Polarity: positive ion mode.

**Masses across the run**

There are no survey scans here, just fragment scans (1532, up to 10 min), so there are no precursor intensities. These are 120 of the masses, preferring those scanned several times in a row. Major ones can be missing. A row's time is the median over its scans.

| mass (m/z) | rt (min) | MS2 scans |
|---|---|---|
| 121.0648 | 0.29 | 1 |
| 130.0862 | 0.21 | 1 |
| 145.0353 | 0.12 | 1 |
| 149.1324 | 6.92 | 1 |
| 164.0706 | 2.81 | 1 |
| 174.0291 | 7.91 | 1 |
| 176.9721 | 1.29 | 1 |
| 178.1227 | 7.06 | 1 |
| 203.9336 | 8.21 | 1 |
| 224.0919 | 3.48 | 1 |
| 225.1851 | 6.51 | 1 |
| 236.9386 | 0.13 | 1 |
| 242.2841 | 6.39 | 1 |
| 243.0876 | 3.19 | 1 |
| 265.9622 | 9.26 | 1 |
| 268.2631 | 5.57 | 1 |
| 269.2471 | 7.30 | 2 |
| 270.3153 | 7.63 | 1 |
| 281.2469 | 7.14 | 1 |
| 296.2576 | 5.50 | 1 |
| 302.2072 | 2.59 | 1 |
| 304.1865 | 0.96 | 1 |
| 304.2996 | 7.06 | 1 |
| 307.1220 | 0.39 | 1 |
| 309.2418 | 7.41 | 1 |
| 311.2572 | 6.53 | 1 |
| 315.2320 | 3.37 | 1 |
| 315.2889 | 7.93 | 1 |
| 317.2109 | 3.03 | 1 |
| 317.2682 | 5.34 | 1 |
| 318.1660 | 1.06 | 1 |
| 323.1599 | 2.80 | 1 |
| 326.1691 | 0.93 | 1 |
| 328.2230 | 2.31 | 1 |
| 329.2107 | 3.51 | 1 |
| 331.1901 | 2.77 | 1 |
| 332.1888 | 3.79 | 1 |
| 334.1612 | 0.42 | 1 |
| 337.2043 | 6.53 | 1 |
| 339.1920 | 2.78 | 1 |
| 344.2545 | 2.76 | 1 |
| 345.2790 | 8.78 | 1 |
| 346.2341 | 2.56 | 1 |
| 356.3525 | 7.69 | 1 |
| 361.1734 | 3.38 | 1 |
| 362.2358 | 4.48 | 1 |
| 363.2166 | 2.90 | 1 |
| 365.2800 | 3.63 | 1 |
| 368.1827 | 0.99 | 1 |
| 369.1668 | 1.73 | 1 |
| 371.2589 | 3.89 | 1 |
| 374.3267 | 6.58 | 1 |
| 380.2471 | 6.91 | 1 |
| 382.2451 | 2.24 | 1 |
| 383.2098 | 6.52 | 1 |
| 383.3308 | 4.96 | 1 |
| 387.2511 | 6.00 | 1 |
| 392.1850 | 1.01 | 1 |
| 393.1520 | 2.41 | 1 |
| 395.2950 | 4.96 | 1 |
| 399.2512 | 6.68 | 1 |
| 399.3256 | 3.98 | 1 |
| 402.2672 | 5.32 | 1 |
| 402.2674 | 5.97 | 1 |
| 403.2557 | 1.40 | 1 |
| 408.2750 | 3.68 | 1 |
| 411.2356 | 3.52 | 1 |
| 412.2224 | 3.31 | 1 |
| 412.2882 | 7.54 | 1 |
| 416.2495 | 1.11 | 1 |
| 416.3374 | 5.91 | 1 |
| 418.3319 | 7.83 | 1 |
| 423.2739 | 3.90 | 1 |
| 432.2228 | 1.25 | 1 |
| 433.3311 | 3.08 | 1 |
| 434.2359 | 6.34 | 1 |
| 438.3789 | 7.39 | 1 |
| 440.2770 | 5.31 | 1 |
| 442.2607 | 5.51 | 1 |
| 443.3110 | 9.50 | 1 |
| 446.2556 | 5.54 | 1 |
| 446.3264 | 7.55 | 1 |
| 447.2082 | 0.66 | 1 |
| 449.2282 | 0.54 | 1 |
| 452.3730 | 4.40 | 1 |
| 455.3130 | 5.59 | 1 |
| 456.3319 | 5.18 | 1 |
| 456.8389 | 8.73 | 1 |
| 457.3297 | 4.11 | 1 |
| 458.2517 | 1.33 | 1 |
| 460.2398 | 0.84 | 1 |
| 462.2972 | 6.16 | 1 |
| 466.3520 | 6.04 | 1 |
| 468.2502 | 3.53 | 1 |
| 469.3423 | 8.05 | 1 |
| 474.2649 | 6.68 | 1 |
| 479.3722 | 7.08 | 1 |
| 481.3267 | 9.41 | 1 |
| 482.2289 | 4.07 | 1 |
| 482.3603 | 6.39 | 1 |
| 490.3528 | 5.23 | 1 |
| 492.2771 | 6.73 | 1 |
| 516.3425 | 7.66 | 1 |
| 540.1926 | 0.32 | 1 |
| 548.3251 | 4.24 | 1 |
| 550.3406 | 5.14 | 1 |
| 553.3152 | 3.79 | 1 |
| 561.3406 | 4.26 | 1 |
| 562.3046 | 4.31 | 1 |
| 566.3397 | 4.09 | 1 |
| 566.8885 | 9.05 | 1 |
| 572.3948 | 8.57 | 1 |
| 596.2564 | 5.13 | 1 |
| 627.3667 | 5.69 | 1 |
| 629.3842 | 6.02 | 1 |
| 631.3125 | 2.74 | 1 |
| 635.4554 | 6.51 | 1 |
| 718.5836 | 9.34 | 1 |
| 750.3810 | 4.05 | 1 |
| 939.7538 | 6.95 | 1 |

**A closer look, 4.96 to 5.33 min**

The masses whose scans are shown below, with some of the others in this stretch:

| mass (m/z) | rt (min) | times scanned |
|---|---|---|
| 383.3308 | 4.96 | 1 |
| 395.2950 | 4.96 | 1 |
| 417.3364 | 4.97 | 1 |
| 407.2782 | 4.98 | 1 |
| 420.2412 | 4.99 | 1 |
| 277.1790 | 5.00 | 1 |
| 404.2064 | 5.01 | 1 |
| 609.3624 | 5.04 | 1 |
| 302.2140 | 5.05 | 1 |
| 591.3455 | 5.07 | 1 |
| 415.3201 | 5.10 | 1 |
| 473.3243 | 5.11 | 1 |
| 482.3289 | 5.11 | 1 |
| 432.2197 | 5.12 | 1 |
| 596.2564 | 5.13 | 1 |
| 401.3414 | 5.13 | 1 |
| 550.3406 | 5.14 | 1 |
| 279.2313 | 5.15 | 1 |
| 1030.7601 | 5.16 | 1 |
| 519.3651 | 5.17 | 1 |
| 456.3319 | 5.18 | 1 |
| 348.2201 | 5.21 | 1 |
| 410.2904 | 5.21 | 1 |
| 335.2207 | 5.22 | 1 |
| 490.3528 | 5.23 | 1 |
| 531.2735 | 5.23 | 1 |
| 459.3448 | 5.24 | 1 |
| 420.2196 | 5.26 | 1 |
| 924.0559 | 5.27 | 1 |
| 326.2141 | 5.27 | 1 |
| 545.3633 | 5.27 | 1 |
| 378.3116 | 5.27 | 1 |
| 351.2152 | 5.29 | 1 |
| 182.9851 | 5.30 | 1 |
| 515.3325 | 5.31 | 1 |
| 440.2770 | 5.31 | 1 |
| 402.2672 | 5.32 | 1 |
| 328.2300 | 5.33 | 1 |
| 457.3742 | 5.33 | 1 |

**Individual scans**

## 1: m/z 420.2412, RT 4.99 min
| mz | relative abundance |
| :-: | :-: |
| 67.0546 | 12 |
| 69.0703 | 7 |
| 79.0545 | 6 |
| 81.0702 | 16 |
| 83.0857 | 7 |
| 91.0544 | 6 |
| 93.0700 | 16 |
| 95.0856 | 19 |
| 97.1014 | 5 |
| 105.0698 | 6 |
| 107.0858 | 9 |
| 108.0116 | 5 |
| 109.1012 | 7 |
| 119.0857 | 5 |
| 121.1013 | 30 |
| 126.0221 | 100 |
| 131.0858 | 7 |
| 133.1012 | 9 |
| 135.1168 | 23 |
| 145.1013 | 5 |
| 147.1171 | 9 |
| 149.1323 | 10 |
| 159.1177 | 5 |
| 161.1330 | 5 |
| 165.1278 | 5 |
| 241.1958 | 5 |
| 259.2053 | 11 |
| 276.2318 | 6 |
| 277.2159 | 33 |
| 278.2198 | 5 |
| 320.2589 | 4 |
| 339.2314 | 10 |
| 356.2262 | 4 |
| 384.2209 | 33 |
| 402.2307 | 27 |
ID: C20H38NO6S+; most likely C20H37NO6S as [M+H]+. No structure assigned.
Assigned peaks: 67.0546 = C5H7+ | 69.0703 = C5H9+ | 79.0545 = C6H7+ | 81.0702 = C6H9+ | 83.0857 = C6H11+ | 91.0544 = C7H7+ | 93.0700 = C7H9+ | 95.0856 = C7H11+ | 97.1014 = C7H13+ | 105.0698 = C8H9+ | 107.0858 = C8H11+ | 108.0116 = C2H6NO2S+ | 109.1012 = C8H13+ | 119.0857 = C9H11+ | 121.1013 = C9H13+ | 126.0221 = C2H8NO3S+ | 131.0858 = C10H11+ | 133.1012 = C10H13+ | 135.1168 = C10H15+ | 145.1013 = C11H13+ | 147.1171 = C11H15+ | 149.1323 = C11H17+ | 159.1177 = C12H15+ | 161.1330 = C12H17+ | 165.1278 = C11H17O+ | 241.1958 = C18H25+ | 259.2053 = C18H27O+ | 276.2318 = C18H30NO+ | 277.2159 = C18H29O2+ | 320.2589 = C20H34NO2+ | 356.2262 = C19H34NO3S+ | 384.2209 = C20H34NO4S+ | 402.2307 = C20H36NO5S+

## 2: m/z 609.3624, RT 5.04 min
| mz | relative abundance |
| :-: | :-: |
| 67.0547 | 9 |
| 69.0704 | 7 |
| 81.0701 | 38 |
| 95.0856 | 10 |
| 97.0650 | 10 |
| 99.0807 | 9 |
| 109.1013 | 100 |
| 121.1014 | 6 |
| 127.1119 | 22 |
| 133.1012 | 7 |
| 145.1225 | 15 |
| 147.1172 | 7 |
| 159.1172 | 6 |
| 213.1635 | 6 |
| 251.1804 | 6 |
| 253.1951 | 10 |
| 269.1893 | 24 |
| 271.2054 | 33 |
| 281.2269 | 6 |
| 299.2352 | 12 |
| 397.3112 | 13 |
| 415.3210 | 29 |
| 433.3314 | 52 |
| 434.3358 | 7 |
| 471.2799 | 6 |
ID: Composition C33H53O10+; not identified further. Class: Steroids and steroid derivatives.
Assigned peaks: 67.0547 = C5H7+ | 69.0704 = C5H9+ | 81.0701 = C6H9+ | 95.0856 = C7H11+ | 97.0650 = C6H9O+ | 99.0807 = C6H11O+ | 109.1013 = C8H13+ | 121.1014 = C9H13+ | 127.1119 = C8H15O+ | 133.1012 = C10H13+ | 145.1225 = C8H17O2+ | 147.1172 = C11H15+ | 159.1172 = C12H15+ | 213.1635 = C16H21+ | 251.1804 = C19H23+ | 253.1951 = C19H25+ | 269.1893 = C19H25O+ | 271.2054 = C19H27O+ | 281.2269 = C21H29+ | 397.3112 = C27H41O2+ | 415.3210 = C27H43O3+ | 433.3314 = C27H45O4+

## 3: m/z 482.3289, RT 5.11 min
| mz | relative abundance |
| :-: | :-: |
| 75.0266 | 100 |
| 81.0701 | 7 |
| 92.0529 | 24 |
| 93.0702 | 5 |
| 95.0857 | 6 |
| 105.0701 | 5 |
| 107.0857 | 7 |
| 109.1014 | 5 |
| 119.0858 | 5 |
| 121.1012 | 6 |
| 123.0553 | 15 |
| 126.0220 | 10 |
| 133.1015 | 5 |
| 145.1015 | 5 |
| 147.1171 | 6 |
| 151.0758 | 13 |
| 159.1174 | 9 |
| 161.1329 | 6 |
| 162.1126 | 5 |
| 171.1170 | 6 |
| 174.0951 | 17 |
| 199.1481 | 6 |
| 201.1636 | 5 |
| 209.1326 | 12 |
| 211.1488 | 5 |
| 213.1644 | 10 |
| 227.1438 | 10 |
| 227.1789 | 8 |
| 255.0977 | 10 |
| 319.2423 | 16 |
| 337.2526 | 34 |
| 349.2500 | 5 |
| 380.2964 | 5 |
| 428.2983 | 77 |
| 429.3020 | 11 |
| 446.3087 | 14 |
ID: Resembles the [M+H]+ spectrum of Met-CA (CSCCC(NC(=O)CCC(C)C1CCC2C3C(O)CC4CC(O)CCC4(C)C3CC(O)C12C)C(=O)O, m/z 540.3353); the precursor differs by -C2H2O2. (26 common, 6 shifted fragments) Formula C27H47NO4S, [M+H]+. Treat the relationship as a lead only.
Assigned peaks: 75.0266 = C3H7S+ | 92.0529 = C3H10NS+ | 95.0857 = C7H11+ | 105.0701 = C8H9+ | 107.0857 = C8H11+ | 119.0858 = C9H11+ | 121.1012 = C9H13+ | 133.1015 = C10H13+ | 145.1015 = C11H13+ | 147.1171 = C11H15+ | 159.1174 = C12H15+ | 161.1329 = C12H17+ | 171.1170 = C13H15+ | 174.0951 = C8H16NOS+ | 199.1481 = C15H19+ | 201.1636 = C15H21+ | 209.1326 = C16H17+ | 211.1488 = C16H19+ | 213.1644 = C16H21+ | 227.1438 = C16H19O+ | 227.1789 = C17H23+ | 319.2423 = C24H31+ | 337.2526 = C24H33O+ | 428.2983 = C27H42NOS+ | 446.3087 = C27H44NO2S+

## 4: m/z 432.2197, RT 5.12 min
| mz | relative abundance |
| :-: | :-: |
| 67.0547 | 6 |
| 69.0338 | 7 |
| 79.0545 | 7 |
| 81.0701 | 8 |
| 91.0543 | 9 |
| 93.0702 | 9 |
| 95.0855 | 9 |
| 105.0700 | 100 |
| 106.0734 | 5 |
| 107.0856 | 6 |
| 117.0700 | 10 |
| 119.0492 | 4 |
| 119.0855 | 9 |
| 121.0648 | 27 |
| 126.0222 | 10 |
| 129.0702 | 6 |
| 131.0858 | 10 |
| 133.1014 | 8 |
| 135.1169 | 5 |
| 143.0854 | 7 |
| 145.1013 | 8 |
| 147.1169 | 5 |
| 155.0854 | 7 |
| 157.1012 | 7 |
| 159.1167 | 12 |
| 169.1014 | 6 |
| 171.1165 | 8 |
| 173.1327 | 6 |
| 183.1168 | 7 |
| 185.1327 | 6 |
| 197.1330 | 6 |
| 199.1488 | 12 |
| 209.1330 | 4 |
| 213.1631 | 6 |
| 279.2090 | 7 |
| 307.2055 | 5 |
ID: Tentative composition C24H34NO4S+.
Assigned peaks: 67.0547 = C5H7+ | 69.0338 = C4H5O+ | 79.0545 = C6H7+ | 81.0701 = C6H9+ | 91.0543 = C7H7+ | 93.0702 = C7H9+ | 95.0855 = C7H11+ | 105.0700 = C8H9+ | 107.0856 = C8H11+ | 117.0700 = C9H9+ | 119.0492 = C8H7O+ | 119.0855 = C9H11+ | 121.0648 = C8H9O+ | 126.0222 = C2H8NO3S+ | 129.0702 = C10H9+ | 131.0858 = C10H11+ | 133.1014 = C10H13+ | 135.1169 = C10H15+ | 143.0854 = C11H11+ | 145.1013 = C11H13+ | 147.1169 = C11H15+ | 155.0854 = C12H11+ | 157.1012 = C12H13+ | 159.1167 = C12H15+ | 169.1014 = C13H13+ | 171.1165 = C13H15+ | 173.1327 = C13H17+ | 183.1168 = C14H15+ | 185.1327 = C14H17+ | 197.1330 = C15H17+ | 199.1488 = C15H19+ | 209.1330 = C16H17+ | 213.1631 = C16H21+ | 307.2055 = C22H27O+

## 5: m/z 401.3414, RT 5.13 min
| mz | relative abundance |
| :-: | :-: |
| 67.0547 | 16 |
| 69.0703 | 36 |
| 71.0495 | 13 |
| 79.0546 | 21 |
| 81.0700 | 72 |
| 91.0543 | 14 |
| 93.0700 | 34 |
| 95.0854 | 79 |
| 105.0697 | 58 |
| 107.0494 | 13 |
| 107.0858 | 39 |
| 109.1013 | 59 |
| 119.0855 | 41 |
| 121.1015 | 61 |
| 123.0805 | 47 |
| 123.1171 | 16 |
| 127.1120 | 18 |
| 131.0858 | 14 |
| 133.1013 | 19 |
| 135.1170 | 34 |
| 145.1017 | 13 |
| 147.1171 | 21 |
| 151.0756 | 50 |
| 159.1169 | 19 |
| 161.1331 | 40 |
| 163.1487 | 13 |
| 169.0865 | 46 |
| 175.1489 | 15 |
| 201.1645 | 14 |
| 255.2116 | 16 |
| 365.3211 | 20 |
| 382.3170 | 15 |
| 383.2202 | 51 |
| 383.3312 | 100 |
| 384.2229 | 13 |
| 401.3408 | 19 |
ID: C27H45O2+; most likely C27H44O2 as [M+H]+. No structure assigned.
Assigned peaks: 67.0547 = C5H7+ | 69.0703 = C5H9+ | 71.0495 = C4H7O+ | 79.0546 = C6H7+ | 81.0700 = C6H9+ | 91.0543 = C7H7+ | 93.0700 = C7H9+ | 95.0854 = C7H11+ | 105.0697 = C8H9+ | 107.0494 = C7H7O+ | 107.0858 = C8H11+ | 109.1013 = C8H13+ | 119.0855 = C9H11+ | 121.1015 = C9H13+ | 123.0805 = C8H11O+ | 123.1171 = C9H15+ | 127.1120 = C8H15O+ | 131.0858 = C10H11+ | 133.1013 = C10H13+ | 135.1170 = C10H15+ | 145.1017 = C11H13+ | 147.1171 = C11H15+ | 151.0756 = C9H11O2+ | 159.1169 = C12H15+ | 161.1331 = C12H17+ | 163.1487 = C12H19+ | 175.1489 = C13H19+ | 201.1645 = C15H21+ | 255.2116 = C19H27+ | 365.3211 = C27H41+ | 383.3312 = C27H43O+ | 401.3408 = C27H45O2+ precursor
Possible structures for C27H44O2 [M+H]+ (probability): 6% CC(C)C(=O)CCC(C)C1CCC2C3=CCC4CC(O)CCC4(C)C3CCC21C | 5% 25-epoxycholesterol, CC(CCC1OC1(C)C)C1CCC2C3CC=C4CC(O)CCC4(C)C3CCC12C | 5% cholesta-5,7-dien-3beta,25-diol, CC(CCCC(C)(C)O)C1CCC2C3=CC=C4CC(O)CCC4(C)C3CCC21C | 4% 25-Hydroxytachysterol 3, CC1=C(C=CC2=CCCC3(C)C2CCC3C(C)CCCC(C)(C)O)CC(O)CC1 | 80% none of these

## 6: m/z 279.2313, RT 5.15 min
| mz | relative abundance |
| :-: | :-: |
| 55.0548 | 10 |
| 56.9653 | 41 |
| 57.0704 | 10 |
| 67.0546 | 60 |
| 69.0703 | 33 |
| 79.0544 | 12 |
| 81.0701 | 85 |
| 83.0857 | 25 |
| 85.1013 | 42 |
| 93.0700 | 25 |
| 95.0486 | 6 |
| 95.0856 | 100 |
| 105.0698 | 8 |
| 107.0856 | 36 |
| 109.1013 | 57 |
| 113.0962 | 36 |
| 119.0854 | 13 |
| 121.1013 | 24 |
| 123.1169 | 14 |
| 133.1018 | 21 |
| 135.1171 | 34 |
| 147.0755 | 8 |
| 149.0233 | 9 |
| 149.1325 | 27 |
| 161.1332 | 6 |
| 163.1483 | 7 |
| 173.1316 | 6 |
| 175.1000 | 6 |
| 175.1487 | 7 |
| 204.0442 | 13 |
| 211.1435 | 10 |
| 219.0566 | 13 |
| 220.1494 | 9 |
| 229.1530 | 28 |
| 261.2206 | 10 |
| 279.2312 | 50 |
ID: Composition C18H31O2+; not identified further.
Assigned peaks: 55.0548 = C4H7+ | 57.0704 = C4H9+ | 67.0546 = C5H7+ | 69.0703 = C5H9+ | 79.0544 = C6H7+ | 81.0701 = C6H9+ | 83.0857 = C6H11+ | 85.1013 = C6H13+ | 93.0700 = C7H9+ | 95.0486 = C6H7O+ | 95.0856 = C7H11+ | 105.0698 = C8H9+ | 107.0856 = C8H11+ | 109.1013 = C8H13+ | 113.0962 = C7H13O+ | 119.0854 = C9H11+ | 121.1013 = C9H13+ | 123.1169 = C9H15+ | 133.1018 = C10H13+ | 135.1171 = C10H15+ | 149.1325 = C11H17+ | 161.1332 = C12H17+ | 163.1483 = C12H19+ | 175.1487 = C13H19+ | 261.2206 = C18H29O+ | 279.2312 = C18H31O2+ precursor

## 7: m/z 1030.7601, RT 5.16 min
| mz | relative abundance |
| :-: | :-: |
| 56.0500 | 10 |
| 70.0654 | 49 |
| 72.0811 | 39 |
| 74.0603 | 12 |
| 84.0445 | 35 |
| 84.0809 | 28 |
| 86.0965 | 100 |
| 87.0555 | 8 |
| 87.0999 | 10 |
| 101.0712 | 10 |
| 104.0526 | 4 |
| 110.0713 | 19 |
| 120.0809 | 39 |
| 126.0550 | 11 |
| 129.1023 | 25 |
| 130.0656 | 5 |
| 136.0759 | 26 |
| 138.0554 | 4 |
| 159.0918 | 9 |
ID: By mass alone: 159.0918 C10H11N2+, 136.0759 C8H10NO+, 120.0809 C8H10N+, 110.0713 C5H8N3+, 101.0712 C4H9N2O+, 87.0555 C3H7N2O+, 86.0965 C5H12N+, 84.0809 C5H10N+, 84.0445 C4H6NO+, 74.0603 C3H8NO+, 72.0811 C4H10N+, 70.0654 C4H8N+, 56.0500 C3H6N+. Often a marker: 136.0759 (tyrosine immonium), 120.0809 (phenylalanine immonium), 110.0713 (histidine immonium); isomers are possible.

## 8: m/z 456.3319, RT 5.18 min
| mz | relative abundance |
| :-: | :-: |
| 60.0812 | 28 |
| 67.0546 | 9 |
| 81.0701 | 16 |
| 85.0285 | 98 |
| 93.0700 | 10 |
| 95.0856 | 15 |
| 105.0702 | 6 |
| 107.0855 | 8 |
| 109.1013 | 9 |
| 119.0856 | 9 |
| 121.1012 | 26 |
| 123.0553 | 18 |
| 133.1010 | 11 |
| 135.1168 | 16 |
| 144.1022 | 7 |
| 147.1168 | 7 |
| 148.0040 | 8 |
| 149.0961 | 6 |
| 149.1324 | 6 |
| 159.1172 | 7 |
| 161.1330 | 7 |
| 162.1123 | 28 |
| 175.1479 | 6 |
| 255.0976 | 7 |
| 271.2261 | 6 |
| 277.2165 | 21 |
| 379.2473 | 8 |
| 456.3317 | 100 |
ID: Lipid: CAR 18:2;O2 (C25H45NO6, [M+H]+).
Assigned peaks: 60.0812 = C3H10N+ | 67.0546 = C5H7+ | 81.0701 = C6H9+ | 85.0285 = C4H5O2+ | 93.0700 = C7H9+ | 95.0856 = C7H11+ | 105.0702 = C8H9+ | 107.0855 = C8H11+ | 109.1013 = C8H13+ | 119.0856 = C9H11+ | 121.1012 = C9H13+ | 133.1010 = C10H13+ | 135.1168 = C10H15+ | 144.1022 = C7H14NO2+ | 147.1168 = C11H15+ | 149.0961 = C10H13O+ | 149.1324 = C11H17+ | 159.1172 = C12H15+ | 161.1330 = C12H17+ | 162.1123 = C7H16NO3+ | 175.1479 = C13H19+ | 271.2261 = C16H31O3+ | 277.2165 = C18H29O2+ | 379.2473 = C22H35O5+ | 456.3317 = C25H46NO6+ precursor

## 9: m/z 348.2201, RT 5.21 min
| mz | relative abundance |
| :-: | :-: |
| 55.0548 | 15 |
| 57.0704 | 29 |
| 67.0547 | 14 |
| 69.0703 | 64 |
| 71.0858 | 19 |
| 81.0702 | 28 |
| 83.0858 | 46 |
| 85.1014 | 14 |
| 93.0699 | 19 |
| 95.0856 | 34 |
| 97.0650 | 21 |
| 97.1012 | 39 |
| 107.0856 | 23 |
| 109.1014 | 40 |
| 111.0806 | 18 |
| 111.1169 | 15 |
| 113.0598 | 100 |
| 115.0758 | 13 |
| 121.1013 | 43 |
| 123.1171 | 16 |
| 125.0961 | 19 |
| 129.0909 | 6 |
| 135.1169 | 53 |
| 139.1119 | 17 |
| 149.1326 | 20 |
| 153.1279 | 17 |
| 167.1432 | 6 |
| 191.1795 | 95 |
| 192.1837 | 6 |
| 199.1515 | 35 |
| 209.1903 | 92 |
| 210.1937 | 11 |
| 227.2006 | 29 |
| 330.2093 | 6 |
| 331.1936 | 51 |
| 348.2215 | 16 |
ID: Tentative composition C17H34NO4S+.
Assigned peaks: 55.0548 = C4H7+ | 57.0704 = C4H9+ | 67.0547 = C5H7+ | 69.0703 = C5H9+ | 71.0858 = C5H11+ | 81.0702 = C6H9+ | 83.0858 = C6H11+ | 85.1014 = C6H13+ | 93.0699 = C7H9+ | 95.0856 = C7H11+ | 97.0650 = C6H9O+ | 97.1012 = C7H13+ | 107.0856 = C8H11+ | 109.1014 = C8H13+ | 111.0806 = C7H11O+ | 111.1169 = C8H15+ | 113.0598 = C6H9O2+ | 115.0758 = C6H11O2+ | 121.1013 = C9H13+ | 123.1171 = C9H15+ | 125.0961 = C8H13O+ | 129.0909 = C7H13O2+ | 135.1169 = C10H15+ | 139.1119 = C9H15O+ | 149.1326 = C11H17+ | 153.1279 = C10H17O+ | 167.1432 = C11H19O+ | 191.1795 = C14H23+ | 199.1515 = C12H23S+ | 209.1903 = C14H25O+ | 227.2006 = C14H27O2+ | 330.2093 = C17H32NO3S+ | 331.1936 = C17H31O4S+ | 348.2215 = C17H34NO4S+ precursor

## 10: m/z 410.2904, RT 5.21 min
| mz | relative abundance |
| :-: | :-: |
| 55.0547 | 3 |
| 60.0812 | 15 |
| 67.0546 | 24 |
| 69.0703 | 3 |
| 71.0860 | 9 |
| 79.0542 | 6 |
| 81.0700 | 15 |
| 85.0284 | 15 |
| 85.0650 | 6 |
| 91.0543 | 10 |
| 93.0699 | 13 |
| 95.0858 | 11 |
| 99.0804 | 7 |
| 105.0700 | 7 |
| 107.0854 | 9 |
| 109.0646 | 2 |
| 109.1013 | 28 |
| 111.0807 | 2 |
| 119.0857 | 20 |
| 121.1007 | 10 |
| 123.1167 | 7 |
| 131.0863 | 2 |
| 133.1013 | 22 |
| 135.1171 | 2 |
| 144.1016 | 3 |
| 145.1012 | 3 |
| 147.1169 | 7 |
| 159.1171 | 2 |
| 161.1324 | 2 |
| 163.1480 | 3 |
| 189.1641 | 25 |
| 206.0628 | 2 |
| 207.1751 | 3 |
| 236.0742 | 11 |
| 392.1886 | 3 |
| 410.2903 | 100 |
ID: CAR 16:3;O, C23H39NO5, [M+H]+; acylcarnitine by its class-specific fragments. Only the carbons, unsaturation and extra oxygens of the chain are known.
Assigned peaks: 55.0547 = C4H7+ | 60.0812 = C3H10N+ | 67.0546 = C5H7+ | 69.0703 = C5H9+ | 71.0860 = C5H11+ | 79.0542 = C6H7+ | 81.0700 = C6H9+ | 85.0284 = C4H5O2+ | 85.0650 = C5H9O+ | 91.0543 = C7H7+ | 93.0699 = C7H9+ | 95.0858 = C7H11+ | 99.0804 = C6H11O+ | 105.0700 = C8H9+ | 107.0854 = C8H11+ | 109.0646 = C7H9O+ | 109.1013 = C8H13+ | 111.0807 = C7H11O+ | 119.0857 = C9H11+ | 121.1007 = C9H13+ | 123.1167 = C9H15+ | 131.0863 = C10H11+ | 133.1013 = C10H13+ | 135.1171 = C10H15+ | 144.1016 = C7H14NO2+ | 145.1012 = C11H13+ | 147.1169 = C11H15+ | 159.1171 = C12H15+ | 161.1324 = C12H17+ | 163.1480 = C12H19+ | 189.1641 = C14H21+ | 207.1751 = C14H23O+ | 410.2903 = C23H40NO5+ precursor

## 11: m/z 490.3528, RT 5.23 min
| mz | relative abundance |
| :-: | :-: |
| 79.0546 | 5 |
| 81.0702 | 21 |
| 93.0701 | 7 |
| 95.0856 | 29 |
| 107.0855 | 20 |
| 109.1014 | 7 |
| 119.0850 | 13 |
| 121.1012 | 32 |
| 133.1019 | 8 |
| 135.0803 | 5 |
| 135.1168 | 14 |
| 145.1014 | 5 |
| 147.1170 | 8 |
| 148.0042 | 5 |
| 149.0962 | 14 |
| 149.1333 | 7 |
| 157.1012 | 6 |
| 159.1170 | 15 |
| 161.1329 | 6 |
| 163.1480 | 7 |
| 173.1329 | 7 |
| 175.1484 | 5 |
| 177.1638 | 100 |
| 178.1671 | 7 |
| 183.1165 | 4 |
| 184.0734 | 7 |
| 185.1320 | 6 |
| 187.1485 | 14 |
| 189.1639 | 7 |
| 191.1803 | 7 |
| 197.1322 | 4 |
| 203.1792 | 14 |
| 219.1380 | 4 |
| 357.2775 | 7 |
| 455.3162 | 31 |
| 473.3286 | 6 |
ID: Composition C29H48NO5+; not identified further.
Assigned peaks: 79.0546 = C6H7+ | 81.0702 = C6H9+ | 93.0701 = C7H9+ | 95.0856 = C7H11+ | 107.0855 = C8H11+ | 109.1014 = C8H13+ | 119.0850 = C9H11+ | 121.1012 = C9H13+ | 133.1019 = C10H13+ | 135.0803 = C9H11O+ | 135.1168 = C10H15+ | 145.1014 = C11H13+ | 147.1170 = C11H15+ | 149.0962 = C10H13O+ | 149.1333 = C11H17+ | 157.1012 = C12H13+ | 159.1170 = C12H15+ | 161.1329 = C12H17+ | 163.1480 = C12H19+ | 173.1329 = C13H17+ | 175.1484 = C13H19+ | 177.1638 = C13H21+ | 183.1165 = C14H15+ | 185.1320 = C14H17+ | 187.1485 = C14H19+ | 189.1639 = C14H21+ | 191.1803 = C14H23+ | 197.1322 = C15H17+ | 203.1792 = C15H23+ | 219.1380 = C14H19O2+ | 357.2775 = C24H37O2+ | 455.3162 = C29H43O4+ | 473.3286 = C29H45O5+

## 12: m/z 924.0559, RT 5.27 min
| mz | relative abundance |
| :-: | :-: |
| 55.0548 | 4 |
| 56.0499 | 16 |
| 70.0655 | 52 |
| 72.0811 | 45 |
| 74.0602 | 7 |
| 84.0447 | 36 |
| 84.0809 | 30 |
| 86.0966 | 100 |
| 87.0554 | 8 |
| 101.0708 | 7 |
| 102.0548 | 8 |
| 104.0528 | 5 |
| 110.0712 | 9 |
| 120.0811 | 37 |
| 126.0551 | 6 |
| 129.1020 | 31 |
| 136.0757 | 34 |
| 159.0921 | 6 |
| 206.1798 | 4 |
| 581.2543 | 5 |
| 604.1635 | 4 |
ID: By mass alone: 159.0921 C10H11N2+, 120.0811 C8H10N+, 110.0712 C5H8N3+, 102.0548 C4H8NO2+, 101.0708 C4H9N2O+, 87.0554 C3H7N2O+, 86.0966 C5H12N+, 84.0809 C5H10N+, 84.0447 C4H6NO+, 74.0602 C3H8NO+, 72.0811 C4H10N+, 70.0655 C4H8N+, 56.0499 C3H6N+. Often a marker: 120.0811 (phenylalanine immonium), 86.0966 (leucine or isoleucine immonium), 84.0809 (lysine or pipecolate immonium); isomers are possible.

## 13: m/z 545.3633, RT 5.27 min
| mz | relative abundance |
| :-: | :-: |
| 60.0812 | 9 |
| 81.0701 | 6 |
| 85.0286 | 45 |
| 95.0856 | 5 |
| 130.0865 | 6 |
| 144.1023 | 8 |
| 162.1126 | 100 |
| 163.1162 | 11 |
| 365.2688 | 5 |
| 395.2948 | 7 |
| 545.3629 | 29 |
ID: By mass alone: 144.1023 C7H14NO2+, 130.0865 C6H12NO2+, 95.0856 C7H11+, 85.0286 C4H5O2+, 81.0701 C6H9+, 60.0812 C3H10N+. Often a marker: 85.0286 (the acylcarnitine marker); isomers are possible.

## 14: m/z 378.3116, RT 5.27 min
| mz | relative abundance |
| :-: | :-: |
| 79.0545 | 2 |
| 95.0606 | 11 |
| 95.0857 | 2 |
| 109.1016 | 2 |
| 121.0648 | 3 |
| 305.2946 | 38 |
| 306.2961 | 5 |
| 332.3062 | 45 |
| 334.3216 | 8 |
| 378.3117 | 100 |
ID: C22H40N3O2+; most likely C22H39N3O2 as [M+H]+. No structure assigned. Class: Carboxylic acids and derivatives.
Assigned peaks: 79.0545 = C6H7+ | 95.0606 = C5H7N2+ | 95.0857 = C7H11+ | 109.1016 = C8H13+ | 121.0648 = C8H9O+ | 305.2946 = C20H37N2+ | 332.3062 = C21H38N3+ | 334.3216 = C21H40N3+ | 378.3117 = C22H40N3O2+ precursor
Possible structures for C22H39N3O2 [M+H]+ (probability): 19% CCCCCCCCCCCCCCCC1NC(C(=O)O)Cc2[nH]cnc21 (in silico) | 81% none of these

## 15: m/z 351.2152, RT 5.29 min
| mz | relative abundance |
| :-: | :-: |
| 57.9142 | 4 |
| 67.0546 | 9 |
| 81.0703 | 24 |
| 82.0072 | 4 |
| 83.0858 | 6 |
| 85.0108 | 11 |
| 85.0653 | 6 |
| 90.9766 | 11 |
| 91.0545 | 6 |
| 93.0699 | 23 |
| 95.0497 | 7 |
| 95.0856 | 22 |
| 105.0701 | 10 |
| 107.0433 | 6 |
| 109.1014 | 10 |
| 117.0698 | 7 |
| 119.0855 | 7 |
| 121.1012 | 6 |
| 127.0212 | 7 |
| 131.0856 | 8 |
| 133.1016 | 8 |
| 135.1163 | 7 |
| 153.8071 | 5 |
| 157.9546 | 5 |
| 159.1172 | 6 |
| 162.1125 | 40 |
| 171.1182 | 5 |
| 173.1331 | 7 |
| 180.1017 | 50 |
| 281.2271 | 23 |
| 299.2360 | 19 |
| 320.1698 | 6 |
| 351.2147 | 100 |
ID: Tentative composition C20H31O5+. The call may need more than this one scan.

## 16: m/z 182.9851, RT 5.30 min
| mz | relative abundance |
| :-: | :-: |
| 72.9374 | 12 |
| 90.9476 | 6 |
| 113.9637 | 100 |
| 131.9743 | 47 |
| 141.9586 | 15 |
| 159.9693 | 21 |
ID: Likely inorganic or metal-containing ion.

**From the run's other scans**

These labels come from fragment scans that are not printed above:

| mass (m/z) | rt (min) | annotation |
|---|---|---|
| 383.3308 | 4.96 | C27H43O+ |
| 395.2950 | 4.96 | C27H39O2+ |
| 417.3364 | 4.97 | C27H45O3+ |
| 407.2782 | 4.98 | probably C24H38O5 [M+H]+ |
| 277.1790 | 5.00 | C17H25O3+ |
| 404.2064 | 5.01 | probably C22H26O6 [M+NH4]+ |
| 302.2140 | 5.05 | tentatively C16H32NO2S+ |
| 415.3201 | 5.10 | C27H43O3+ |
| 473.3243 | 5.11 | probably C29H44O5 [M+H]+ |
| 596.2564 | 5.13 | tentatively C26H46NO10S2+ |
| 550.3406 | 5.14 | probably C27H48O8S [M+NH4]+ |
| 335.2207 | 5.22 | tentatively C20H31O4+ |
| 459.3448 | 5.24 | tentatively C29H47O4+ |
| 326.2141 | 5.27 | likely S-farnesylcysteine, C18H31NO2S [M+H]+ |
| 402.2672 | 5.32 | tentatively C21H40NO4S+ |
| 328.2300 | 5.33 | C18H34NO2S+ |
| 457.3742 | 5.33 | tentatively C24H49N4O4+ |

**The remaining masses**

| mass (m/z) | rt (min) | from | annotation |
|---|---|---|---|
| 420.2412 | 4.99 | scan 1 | probably C20H37NO6S [M+H]+ |
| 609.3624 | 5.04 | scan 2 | C33H53O10+ |
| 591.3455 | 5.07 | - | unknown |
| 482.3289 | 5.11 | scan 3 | probably C27H47NO4S [M+H]+ |
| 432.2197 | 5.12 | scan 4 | tentatively C24H34NO4S+ |
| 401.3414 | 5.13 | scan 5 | probably C27H44O2 [M+H]+ |
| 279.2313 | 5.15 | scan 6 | C18H31O2+ |
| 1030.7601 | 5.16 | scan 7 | unknown |
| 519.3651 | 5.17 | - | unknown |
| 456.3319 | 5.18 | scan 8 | CAR 18:2;O2, C25H45NO6 [M+H]+ |
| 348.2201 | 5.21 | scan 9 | tentatively C17H34NO4S+ |
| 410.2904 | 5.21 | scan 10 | CAR 16:3;O, C23H39NO5 [M+H]+ |
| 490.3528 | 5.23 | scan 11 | C29H48NO5+ |
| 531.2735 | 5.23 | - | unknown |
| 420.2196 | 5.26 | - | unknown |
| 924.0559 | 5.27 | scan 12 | unknown |
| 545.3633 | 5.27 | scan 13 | unknown |
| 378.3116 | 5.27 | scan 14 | probably C22H39N3O2 [M+H]+ |
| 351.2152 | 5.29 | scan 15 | tentatively C20H31O5+ |
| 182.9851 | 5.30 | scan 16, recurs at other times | probably an inorganic or metal-containing ion (perhaps background, or a peak's tail) |
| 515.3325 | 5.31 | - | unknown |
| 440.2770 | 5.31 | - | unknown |